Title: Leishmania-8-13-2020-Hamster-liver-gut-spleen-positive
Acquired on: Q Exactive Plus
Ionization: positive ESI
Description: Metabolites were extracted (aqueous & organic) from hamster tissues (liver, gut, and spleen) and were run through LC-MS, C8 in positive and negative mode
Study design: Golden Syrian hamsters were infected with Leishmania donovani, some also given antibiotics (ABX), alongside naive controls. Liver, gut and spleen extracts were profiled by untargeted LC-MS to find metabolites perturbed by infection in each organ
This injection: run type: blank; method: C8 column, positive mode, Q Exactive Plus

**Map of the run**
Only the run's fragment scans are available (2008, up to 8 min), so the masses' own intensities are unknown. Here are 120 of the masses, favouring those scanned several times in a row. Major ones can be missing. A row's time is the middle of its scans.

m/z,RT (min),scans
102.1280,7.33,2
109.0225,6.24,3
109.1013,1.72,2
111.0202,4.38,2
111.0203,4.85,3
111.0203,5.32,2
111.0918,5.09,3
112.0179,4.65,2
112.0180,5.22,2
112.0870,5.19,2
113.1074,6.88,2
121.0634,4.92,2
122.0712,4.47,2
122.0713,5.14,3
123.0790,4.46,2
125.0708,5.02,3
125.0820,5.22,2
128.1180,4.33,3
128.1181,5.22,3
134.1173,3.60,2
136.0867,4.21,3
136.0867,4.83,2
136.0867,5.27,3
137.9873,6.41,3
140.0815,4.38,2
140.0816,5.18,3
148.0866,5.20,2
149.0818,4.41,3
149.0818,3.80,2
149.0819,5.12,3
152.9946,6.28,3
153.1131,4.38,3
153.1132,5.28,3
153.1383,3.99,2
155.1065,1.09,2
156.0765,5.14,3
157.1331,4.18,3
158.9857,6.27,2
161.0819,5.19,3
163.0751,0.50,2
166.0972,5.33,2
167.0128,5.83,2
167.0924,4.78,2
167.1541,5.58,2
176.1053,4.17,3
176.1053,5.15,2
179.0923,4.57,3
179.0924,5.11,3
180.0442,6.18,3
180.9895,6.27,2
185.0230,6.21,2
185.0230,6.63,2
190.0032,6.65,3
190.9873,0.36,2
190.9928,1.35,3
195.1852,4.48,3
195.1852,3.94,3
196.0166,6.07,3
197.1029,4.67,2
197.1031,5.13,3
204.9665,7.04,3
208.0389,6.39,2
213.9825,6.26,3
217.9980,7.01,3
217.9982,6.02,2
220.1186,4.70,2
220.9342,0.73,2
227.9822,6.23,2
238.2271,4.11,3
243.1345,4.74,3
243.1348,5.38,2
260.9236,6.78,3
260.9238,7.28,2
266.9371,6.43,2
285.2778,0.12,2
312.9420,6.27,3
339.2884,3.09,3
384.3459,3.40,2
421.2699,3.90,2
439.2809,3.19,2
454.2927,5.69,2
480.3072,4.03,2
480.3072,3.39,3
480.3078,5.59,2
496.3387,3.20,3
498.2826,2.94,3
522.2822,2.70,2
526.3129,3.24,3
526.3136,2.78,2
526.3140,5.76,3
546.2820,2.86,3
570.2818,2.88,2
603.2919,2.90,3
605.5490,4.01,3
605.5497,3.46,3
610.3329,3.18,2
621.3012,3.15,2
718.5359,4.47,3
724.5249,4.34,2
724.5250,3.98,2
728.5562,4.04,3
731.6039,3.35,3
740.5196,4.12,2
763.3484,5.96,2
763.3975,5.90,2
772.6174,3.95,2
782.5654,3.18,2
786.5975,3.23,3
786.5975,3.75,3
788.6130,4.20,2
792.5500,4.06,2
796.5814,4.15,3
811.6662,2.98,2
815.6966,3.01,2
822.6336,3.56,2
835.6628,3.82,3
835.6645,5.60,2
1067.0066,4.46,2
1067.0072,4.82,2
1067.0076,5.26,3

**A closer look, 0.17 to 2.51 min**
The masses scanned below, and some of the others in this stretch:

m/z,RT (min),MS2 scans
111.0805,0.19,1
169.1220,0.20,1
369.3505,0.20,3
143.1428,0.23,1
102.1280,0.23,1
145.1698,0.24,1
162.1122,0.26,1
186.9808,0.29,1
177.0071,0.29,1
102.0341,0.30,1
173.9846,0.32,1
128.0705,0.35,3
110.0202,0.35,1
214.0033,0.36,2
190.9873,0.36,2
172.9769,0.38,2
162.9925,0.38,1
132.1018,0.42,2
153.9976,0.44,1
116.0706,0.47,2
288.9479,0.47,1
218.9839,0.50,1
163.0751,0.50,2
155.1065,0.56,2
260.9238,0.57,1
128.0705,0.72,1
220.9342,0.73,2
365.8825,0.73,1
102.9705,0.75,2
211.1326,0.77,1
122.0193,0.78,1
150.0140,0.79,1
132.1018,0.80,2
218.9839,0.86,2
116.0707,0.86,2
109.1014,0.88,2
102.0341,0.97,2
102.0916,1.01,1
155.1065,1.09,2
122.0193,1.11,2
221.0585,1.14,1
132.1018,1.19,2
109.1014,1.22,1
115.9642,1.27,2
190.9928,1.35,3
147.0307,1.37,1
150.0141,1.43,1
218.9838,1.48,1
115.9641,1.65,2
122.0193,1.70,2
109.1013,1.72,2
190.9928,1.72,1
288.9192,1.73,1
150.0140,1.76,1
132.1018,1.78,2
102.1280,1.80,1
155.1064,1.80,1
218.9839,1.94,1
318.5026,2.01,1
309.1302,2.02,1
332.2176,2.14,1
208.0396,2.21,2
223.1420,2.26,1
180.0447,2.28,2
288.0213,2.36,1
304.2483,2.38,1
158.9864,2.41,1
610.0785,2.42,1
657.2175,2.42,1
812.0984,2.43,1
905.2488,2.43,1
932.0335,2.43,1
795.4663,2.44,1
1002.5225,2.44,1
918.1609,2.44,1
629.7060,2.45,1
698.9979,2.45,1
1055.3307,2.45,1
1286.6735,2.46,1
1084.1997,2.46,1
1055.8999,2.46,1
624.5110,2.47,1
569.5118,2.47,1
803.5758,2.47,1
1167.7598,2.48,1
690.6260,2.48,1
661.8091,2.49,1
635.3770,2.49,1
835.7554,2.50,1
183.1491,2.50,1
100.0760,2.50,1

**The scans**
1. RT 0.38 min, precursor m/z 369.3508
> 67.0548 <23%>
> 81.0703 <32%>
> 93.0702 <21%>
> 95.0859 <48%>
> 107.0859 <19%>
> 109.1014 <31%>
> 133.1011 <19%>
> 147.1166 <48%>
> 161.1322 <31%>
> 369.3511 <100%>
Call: Assigned ions: 161.1322 C12H17+, 147.1166 C11H15+, 109.1014 C8H13+, 95.0859 C7H11+, 81.0703 C6H9+, 67.0548 C5H7+. The ion is C27H45+. Estimated probability 1.00. Likely class: Steroids and steroid derivatives.

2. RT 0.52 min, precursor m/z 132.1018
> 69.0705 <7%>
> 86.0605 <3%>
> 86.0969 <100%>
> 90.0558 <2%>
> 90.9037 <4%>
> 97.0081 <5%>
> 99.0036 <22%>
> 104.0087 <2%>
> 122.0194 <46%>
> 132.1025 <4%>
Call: Fragment formulas: 86.0969 C5H12N+, 69.0705 C5H9+. Ion C6H14NO2+, likely [M+H]+ of C6H13NO2; structure open. Estimated probability 0.99.
Ranked candidates for C6H13NO2 [M+H]+:
Leucine, CC(C)CC(N)C(=O)O: 0.15
Isoleucine, CCC(C)C(N)C(=O)O: 0.13
Norleucine, CCCCC(N)C(=O)O: 0.03
none of these: 0.69

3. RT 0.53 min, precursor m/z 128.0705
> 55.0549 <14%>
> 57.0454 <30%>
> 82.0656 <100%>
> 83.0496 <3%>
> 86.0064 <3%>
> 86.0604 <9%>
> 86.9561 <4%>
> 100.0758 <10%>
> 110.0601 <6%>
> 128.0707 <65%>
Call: Assigned product ions: 100.0758 C5H10NO+, 86.0604 C4H8NO+, 82.0656 C5H8N+, 55.0549 C4H7+. The ion is C6H10NO2+. Estimated probability 1.00.

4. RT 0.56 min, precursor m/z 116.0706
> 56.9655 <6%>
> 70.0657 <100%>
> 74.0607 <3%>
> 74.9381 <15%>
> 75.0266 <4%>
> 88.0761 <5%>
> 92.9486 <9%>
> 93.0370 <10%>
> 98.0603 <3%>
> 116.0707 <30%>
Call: Ion C5H10NO2+, likely [M+H]+ of C5H9NO2; structure open. Estimated probability 0.93.
Ranked candidates for C5H9NO2 [M+H]+:
Proline, O=C(O)C1CCCN1: 0.39
none of these: 0.61

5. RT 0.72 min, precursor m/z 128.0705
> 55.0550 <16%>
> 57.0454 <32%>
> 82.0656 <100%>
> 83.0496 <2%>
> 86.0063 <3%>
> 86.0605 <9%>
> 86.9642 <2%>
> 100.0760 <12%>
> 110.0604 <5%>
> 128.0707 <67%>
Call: Peaks explained: 110.0604 C6H8NO+, 100.0760 C5H10NO+, 86.0605 C4H8NO+, 82.0656 C5H8N+, 55.0550 C4H7+. The ion is C6H10NO2+. Estimated probability 1.00.

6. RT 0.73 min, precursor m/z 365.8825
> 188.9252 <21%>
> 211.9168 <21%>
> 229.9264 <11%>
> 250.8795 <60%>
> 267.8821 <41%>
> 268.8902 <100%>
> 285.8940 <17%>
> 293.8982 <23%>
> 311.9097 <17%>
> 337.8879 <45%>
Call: Likely inorganic or metal-containing ion. Estimated probability 0.80.

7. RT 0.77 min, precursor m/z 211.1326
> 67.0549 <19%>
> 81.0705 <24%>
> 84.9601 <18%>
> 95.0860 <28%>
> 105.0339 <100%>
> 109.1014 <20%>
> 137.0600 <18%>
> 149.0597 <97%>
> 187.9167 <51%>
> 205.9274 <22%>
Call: Low-mass fragments fit 109.1014 C8H13+, 95.0860 C7H11+, 81.0705 C6H9+, 67.0549 C5H7+.

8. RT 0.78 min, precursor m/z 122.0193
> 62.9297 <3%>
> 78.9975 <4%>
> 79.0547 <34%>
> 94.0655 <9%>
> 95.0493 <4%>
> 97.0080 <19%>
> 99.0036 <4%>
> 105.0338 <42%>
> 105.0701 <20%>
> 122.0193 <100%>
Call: No annotation.

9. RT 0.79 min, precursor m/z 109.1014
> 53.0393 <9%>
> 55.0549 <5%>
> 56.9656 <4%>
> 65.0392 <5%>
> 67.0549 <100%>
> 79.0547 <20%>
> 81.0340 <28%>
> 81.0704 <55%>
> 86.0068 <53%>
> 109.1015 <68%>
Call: Neutral losses: C2H4 to 81.0704, C3H6 to 67.0549. Assigned product ions: 81.0704 C6H9+, 79.0547 C6H7+, 67.0549 C5H7+, 53.0393 C4H5+. Tentative composition C8H13+. Estimated probability 0.63.

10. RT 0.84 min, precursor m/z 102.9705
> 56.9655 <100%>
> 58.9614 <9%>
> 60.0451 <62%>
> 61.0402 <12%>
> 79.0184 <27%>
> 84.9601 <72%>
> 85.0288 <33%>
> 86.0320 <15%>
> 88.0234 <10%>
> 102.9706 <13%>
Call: Neutral losses: H2O to 84.9601, CH2O2 to 56.9655.

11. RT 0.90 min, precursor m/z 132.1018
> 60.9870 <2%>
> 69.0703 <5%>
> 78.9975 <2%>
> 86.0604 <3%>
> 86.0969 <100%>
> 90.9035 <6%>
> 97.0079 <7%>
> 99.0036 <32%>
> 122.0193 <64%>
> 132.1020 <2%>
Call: Assigned ions: 86.0969 C5H12N+, 69.0703 C5H9+. Ion C6H14NO2+, likely [M+H]+ of C6H13NO2; structure open. Estimated probability 0.99. Likely class: Carboxylic acids and derivatives.
Ranked candidates for C6H13NO2 [M+H]+:
Leucine, CC(C)CC(N)C(=O)O: 0.15
Isoleucine, CCC(C)C(N)C(=O)O: 0.13
Norleucine, CCCCC(N)C(=O)O: 0.03
none of these: 0.69

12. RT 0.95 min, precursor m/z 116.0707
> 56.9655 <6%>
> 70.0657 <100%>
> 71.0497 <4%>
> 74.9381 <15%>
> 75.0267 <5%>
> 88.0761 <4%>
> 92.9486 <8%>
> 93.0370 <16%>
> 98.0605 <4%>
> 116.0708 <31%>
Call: Fragment formulas: 98.0605 C5H8NO+, 70.0657 C4H8N+. Ion C5H10NO2+, likely [M+H]+ of C5H9NO2; structure open. Estimated probability 0.93.
Ranked candidates for C5H9NO2 [M+H]+:
Proline, O=C(O)C1CCCN1: 0.39
none of these: 0.61

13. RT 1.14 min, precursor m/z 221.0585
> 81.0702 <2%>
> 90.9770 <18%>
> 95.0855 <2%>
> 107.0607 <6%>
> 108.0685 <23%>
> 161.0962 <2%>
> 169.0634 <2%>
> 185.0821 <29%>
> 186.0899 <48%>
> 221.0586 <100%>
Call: Neutral losses: HCl to 185.0821. Assigned product ions: 185.0821 C10H9N4+, 107.0607 C6H7N2+. Ion C10H10ClN4+, likely [M+H]+ of C10H9ClN4; structure open. Estimated probability 0.85.
Ranked candidates for C10H9ClN4 [M+H]+:
4-N-(6-chloropyridazin-3-yl)benzene-1,4-diamine, Nc1ccc(Nc2ccc(Cl)nn2)cc1: 0.07
Nc1ccc(Nc2nccc(Cl)n2)cc1 (in silico): 0.06
4-N-(5-chloropyrimidin-2-yl)benzene-1,4-diamine, Nc1ccc(Nc2ncc(Cl)cn2)cc1: 0.06
none of these: 0.81

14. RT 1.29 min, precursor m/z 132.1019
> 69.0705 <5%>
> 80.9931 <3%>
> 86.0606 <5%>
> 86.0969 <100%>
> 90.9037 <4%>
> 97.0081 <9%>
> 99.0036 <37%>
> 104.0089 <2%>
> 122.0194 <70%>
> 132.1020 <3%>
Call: Neutral losses: CH2O2 to 86.0969. Peaks explained: 86.0969 C5H12N+, 86.0606 C4H8NO+, 69.0705 C5H9+. Ion C6H14NO2+, likely [M+H]+ of C6H13NO2; structure open. Some main peaks are unassigned, so the spectrum may be mixed.

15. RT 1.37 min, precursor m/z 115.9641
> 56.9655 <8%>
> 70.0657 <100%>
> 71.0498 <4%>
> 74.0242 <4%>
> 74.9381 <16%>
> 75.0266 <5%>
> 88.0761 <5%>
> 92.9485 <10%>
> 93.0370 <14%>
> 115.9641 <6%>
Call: Unknown.

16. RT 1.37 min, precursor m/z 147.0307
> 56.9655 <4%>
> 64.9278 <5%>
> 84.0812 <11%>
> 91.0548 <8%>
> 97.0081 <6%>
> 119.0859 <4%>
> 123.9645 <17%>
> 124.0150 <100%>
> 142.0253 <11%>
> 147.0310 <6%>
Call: Unassigned.

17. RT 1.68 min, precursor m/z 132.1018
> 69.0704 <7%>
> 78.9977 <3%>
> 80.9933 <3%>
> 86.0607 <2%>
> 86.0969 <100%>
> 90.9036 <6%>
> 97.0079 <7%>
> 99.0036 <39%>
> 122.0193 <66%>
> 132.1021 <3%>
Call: Neutral losses: CH2O2 to 86.0969. Assigned product ions: 86.0969 C5H12N+, 69.0704 C5H9+. Ion C6H14NO2+, likely [M+H]+ of C6H13NO2; structure open. Some main peaks are unassigned, so the spectrum may be mixed.

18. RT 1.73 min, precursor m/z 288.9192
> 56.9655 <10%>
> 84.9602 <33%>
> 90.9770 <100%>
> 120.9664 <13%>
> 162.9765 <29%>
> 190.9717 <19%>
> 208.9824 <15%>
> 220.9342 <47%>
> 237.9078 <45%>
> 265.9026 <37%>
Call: Likely inorganic or metal-containing ion. Estimated probability 0.80.

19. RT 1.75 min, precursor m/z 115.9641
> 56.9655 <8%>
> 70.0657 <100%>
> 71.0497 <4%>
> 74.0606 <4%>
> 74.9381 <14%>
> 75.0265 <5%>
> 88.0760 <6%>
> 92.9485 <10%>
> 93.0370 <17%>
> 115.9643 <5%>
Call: Unassigned.

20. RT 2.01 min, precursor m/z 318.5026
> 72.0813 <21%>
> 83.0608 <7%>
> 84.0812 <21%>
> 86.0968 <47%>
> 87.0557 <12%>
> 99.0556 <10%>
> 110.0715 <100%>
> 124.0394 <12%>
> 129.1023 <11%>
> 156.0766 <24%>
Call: Low-mass fragments fit 110.0715 C5H8N3+, 87.0557 C3H7N2O+, 86.0968 C5H12N+, 84.0812 C5H10N+, 72.0813 C4H10N+. Often a marker: 110.0715 (histidine immonium), 86.0968 (leucine or isoleucine immonium), 84.0812 (lysine or pipecolate immonium); isomers are possible.

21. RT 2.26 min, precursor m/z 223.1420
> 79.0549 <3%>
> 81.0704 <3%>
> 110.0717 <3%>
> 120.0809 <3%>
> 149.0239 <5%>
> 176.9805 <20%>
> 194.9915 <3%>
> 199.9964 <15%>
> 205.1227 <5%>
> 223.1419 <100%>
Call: Low-mass fragments fit 81.0704 C6H9+.

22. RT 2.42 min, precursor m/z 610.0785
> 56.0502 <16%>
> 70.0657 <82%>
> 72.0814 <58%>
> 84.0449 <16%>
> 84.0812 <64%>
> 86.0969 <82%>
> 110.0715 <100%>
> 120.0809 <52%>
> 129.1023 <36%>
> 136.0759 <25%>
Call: Low-mass fragments fit 110.0715 C5H8N3+, 86.0969 C5H12N+, 84.0812 C5H10N+, 72.0814 C4H10N+, 70.0657 C4H8N+. Often a marker: 110.0715 (histidine immonium), 86.0969 (leucine or isoleucine immonium), 84.0812 (lysine or pipecolate immonium); isomers are possible.

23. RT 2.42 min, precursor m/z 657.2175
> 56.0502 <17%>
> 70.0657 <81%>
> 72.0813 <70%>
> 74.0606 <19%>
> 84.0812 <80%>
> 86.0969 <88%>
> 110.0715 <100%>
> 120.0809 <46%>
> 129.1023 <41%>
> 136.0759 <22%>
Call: Low-mass fragments fit 110.0715 C5H8N3+, 86.0969 C5H12N+, 84.0812 C5H10N+, 72.0813 C4H10N+, 70.0657 C4H8N+. Often a marker: 110.0715 (histidine immonium), 86.0969 (leucine or isoleucine immonium), 84.0812 (lysine or pipecolate immonium); isomers are possible.

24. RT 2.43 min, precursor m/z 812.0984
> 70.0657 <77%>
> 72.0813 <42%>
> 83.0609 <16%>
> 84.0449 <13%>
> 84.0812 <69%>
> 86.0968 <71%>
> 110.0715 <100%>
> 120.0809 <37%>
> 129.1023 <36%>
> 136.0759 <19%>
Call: Low-mass fragments fit 110.0715 C5H8N3+, 86.0968 C5H12N+, 84.0812 C5H10N+, 72.0813 C4H10N+, 70.0657 C4H8N+. Often a marker: 110.0715 (histidine immonium), 86.0968 (leucine or isoleucine immonium), 84.0812 (lysine or pipecolate immonium); isomers are possible.

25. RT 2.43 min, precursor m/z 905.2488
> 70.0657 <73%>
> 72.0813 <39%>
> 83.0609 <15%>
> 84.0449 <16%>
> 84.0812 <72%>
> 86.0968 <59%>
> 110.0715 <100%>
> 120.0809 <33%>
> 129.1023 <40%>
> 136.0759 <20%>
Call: Low-mass fragments fit 110.0715 C5H8N3+, 86.0968 C5H12N+, 84.0812 C5H10N+, 72.0813 C4H10N+, 70.0657 C4H8N+. Often a marker: 110.0715 (histidine immonium), 86.0968 (leucine or isoleucine immonium), 84.0812 (lysine or pipecolate immonium); isomers are possible.

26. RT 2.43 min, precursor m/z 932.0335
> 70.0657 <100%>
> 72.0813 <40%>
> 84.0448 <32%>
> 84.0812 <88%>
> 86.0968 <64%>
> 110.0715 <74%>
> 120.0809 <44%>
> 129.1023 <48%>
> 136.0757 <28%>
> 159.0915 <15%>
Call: Low-mass fragments fit 120.0809 C8H10N+, 110.0715 C5H8N3+, 86.0968 C5H12N+, 84.0812 C5H10N+, 70.0657 C4H8N+. Often a marker: 120.0809 (phenylalanine immonium), 110.0715 (histidine immonium), 86.0968 (leucine or isoleucine immonium); isomers are possible.

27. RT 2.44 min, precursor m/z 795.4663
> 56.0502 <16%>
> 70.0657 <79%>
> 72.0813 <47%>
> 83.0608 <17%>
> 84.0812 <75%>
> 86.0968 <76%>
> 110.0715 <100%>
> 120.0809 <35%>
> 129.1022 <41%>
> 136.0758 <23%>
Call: Low-mass fragments fit 110.0715 C5H8N3+, 86.0968 C5H12N+, 84.0812 C5H10N+, 72.0813 C4H10N+, 70.0657 C4H8N+. Often a marker: 110.0715 (histidine immonium), 86.0968 (leucine or isoleucine immonium), 84.0812 (lysine or pipecolate immonium); isomers are possible.

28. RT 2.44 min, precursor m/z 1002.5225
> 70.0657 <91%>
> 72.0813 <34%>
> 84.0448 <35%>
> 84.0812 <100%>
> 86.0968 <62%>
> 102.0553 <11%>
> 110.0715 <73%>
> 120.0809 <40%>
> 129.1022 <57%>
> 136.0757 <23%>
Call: Low-mass fragments fit 120.0809 C8H10N+, 110.0715 C5H8N3+, 86.0968 C5H12N+, 84.0812 C5H10N+, 70.0657 C4H8N+. Often a marker: 120.0809 (phenylalanine immonium), 110.0715 (histidine immonium), 86.0968 (leucine or isoleucine immonium); isomers are possible.

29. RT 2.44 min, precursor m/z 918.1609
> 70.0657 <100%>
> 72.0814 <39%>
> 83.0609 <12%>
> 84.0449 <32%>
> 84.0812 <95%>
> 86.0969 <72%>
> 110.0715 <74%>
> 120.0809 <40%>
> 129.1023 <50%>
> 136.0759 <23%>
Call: Low-mass fragments fit 120.0809 C8H10N+, 110.0715 C5H8N3+, 86.0969 C5H12N+, 84.0812 C5H10N+, 70.0657 C4H8N+. Often a marker: 120.0809 (phenylalanine immonium), 110.0715 (histidine immonium), 86.0969 (leucine or isoleucine immonium); isomers are possible.

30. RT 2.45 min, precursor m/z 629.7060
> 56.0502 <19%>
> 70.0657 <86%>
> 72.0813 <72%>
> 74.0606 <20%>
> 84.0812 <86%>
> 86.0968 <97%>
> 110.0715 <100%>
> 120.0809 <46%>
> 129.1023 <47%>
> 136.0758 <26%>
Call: Low-mass fragments fit 110.0715 C5H8N3+, 86.0968 C5H12N+, 84.0812 C5H10N+, 72.0813 C4H10N+, 70.0657 C4H8N+. Often a marker: 110.0715 (histidine immonium), 86.0968 (leucine or isoleucine immonium), 84.0812 (lysine or pipecolate immonium); isomers are possible.

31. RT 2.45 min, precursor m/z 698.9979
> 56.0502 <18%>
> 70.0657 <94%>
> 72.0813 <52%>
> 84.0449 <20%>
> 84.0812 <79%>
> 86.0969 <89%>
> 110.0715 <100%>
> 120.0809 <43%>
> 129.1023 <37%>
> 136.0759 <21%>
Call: Low-mass fragments fit 110.0715 C5H8N3+, 86.0969 C5H12N+, 84.0812 C5H10N+, 72.0813 C4H10N+, 70.0657 C4H8N+. Often a marker: 110.0715 (histidine immonium), 86.0969 (leucine or isoleucine immonium), 84.0812 (lysine or pipecolate immonium); isomers are possible.

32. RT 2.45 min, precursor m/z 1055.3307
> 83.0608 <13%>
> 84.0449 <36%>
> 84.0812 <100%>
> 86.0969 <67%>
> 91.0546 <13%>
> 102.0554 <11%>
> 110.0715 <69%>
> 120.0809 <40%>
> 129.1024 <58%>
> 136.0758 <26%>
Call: Low-mass fragments fit 120.0809 C8H10N+, 110.0715 C5H8N3+, 86.0969 C5H12N+, 84.0812 C5H10N+, 84.0449 C4H6NO+. Often a marker: 120.0809 (phenylalanine immonium), 110.0715 (histidine immonium), 86.0969 (leucine or isoleucine immonium); isomers are possible.

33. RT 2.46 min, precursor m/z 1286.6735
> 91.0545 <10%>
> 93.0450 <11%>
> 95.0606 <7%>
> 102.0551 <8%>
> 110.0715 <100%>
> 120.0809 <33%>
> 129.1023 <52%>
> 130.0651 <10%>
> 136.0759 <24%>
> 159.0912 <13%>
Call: Low-mass fragments fit 130.0651 C9H8N+, 120.0809 C8H10N+, 110.0715 C5H8N3+, 93.0450 C5H5N2+, 91.0545 C7H7+. Often a marker: 120.0809 (phenylalanine immonium), 110.0715 (histidine immonium); isomers are possible.

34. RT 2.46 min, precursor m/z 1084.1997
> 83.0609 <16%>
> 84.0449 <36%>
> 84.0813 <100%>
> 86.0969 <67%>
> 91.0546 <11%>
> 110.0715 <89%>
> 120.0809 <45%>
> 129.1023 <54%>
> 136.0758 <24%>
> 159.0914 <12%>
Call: Low-mass fragments fit 120.0809 C8H10N+, 110.0715 C5H8N3+, 86.0969 C5H12N+, 84.0813 C5H10N+, 84.0449 C4H6NO+. Often a marker: 120.0809 (phenylalanine immonium), 110.0715 (histidine immonium), 86.0969 (leucine or isoleucine immonium); isomers are possible.

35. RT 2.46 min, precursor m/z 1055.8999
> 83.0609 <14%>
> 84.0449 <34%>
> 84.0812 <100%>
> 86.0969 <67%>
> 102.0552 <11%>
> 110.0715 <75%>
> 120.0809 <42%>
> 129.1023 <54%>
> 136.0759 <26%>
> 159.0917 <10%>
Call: Low-mass fragments fit 120.0809 C8H10N+, 110.0715 C5H8N3+, 86.0969 C5H12N+, 84.0812 C5H10N+, 84.0449 C4H6NO+. Often a marker: 120.0809 (phenylalanine immonium), 110.0715 (histidine immonium), 86.0969 (leucine or isoleucine immonium); isomers are possible.

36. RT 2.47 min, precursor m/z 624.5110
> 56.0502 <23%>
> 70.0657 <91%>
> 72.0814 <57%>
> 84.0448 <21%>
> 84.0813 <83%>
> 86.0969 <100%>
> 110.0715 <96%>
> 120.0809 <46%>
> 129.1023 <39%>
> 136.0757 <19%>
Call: Low-mass fragments fit 110.0715 C5H8N3+, 86.0969 C5H12N+, 84.0813 C5H10N+, 72.0814 C4H10N+, 70.0657 C4H8N+. Often a marker: 110.0715 (histidine immonium), 86.0969 (leucine or isoleucine immonium), 84.0813 (lysine or pipecolate immonium); isomers are possible.

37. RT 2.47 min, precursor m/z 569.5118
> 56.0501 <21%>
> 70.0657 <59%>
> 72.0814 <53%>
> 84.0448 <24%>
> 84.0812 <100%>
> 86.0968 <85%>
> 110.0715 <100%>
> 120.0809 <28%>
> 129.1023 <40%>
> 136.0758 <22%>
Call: Low-mass fragments fit 110.0715 C5H8N3+, 86.0968 C5H12N+, 84.0812 C5H10N+, 72.0814 C4H10N+, 70.0657 C4H8N+. Often a marker: 110.0715 (histidine immonium), 86.0968 (leucine or isoleucine immonium), 84.0812 (lysine or pipecolate immonium); isomers are possible.

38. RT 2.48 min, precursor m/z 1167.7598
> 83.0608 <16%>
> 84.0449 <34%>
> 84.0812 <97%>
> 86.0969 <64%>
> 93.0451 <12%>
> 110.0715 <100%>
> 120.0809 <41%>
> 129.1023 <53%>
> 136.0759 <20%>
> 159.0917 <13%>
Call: Low-mass fragments fit 120.0809 C8H10N+, 110.0715 C5H8N3+, 86.0969 C5H12N+, 84.0812 C5H10N+, 84.0449 C4H6NO+. Often a marker: 120.0809 (phenylalanine immonium), 110.0715 (histidine immonium), 86.0969 (leucine or isoleucine immonium); isomers are possible.

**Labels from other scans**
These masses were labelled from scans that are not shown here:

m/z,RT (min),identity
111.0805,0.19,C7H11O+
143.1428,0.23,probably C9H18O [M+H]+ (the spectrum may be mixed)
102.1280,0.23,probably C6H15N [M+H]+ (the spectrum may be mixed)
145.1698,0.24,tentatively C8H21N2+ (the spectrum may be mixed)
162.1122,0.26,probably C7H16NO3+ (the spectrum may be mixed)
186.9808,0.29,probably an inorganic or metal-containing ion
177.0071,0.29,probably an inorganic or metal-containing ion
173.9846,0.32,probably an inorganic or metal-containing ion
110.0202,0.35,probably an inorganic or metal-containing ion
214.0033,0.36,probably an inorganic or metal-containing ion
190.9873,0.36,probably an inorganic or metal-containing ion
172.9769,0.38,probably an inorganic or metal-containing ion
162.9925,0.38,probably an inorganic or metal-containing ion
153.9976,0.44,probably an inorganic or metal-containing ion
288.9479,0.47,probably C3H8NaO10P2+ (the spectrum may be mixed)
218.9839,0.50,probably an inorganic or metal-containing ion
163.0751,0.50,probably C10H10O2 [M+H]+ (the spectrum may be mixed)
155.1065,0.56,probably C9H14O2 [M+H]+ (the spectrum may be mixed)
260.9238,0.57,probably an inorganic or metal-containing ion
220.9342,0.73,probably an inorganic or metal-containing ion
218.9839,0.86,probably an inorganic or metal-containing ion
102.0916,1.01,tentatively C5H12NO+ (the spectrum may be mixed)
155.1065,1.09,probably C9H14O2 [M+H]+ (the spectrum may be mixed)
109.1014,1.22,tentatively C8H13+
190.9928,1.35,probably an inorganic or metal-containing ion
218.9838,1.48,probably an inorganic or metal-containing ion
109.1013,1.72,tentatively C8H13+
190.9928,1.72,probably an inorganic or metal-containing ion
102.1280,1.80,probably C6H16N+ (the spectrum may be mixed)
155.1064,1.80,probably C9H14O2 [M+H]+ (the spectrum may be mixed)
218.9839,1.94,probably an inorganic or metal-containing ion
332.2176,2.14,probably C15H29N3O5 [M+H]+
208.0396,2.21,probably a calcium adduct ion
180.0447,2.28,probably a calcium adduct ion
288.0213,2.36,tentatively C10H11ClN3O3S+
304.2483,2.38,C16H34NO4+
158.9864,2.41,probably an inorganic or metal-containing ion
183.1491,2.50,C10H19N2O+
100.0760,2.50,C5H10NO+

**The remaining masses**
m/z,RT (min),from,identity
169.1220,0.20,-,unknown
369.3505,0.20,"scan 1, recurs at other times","C27H45+ (perhaps background, or a peak's tail)"
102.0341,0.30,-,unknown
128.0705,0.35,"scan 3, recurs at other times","C6H10NO2+ (perhaps background, or a peak's tail)"
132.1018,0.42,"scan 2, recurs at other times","probably C6H13NO2 [M+H]+ (perhaps background, or a peak's tail)"
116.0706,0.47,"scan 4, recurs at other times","probably C5H9NO2 [M+H]+ (perhaps background, or a peak's tail)"
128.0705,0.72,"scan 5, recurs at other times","C6H10NO2+ (perhaps background, or a peak's tail)"
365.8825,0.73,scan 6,probably an inorganic or metal-containing ion
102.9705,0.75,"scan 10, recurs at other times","unknown (perhaps background, or a peak's tail)"
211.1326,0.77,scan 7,unknown
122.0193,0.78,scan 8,unknown
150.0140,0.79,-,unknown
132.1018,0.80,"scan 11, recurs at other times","probably C6H13NO2 [M+H]+ (perhaps background, or a peak's tail)"
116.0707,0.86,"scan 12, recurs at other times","probably C5H9NO2 [M+H]+ (perhaps background, or a peak's tail)"
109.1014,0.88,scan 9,tentatively C8H13+
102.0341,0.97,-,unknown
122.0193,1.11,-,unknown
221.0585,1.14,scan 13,probably C10H9ClN4 [M+H]+
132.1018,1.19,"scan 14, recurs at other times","probably C6H13NO2 [M+H]+ (the spectrum may be mixed) (perhaps background, or a peak's tail)"
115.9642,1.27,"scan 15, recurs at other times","unknown (perhaps background, or a peak's tail)"
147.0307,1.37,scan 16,unknown
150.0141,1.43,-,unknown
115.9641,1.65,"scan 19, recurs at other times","unknown (perhaps background, or a peak's tail)"
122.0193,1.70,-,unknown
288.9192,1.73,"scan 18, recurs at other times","probably an inorganic or metal-containing ion (perhaps background, or a peak's tail)"
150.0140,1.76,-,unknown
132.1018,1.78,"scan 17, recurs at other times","probably C6H13NO2 [M+H]+ (the spectrum may be mixed) (perhaps background, or a peak's tail)"
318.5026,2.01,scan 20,unknown
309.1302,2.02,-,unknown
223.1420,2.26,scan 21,unknown
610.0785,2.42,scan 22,unknown
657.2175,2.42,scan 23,unknown
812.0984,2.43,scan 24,unknown
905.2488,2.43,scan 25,unknown
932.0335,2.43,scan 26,unknown
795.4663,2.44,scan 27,unknown
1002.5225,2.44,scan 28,unknown
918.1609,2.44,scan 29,unknown
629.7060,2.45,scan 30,unknown
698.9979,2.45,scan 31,unknown
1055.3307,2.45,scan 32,unknown
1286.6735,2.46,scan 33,unknown
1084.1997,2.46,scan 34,unknown
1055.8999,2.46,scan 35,unknown
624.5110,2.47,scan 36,unknown
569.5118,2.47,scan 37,unknown
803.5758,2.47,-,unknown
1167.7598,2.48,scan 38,unknown
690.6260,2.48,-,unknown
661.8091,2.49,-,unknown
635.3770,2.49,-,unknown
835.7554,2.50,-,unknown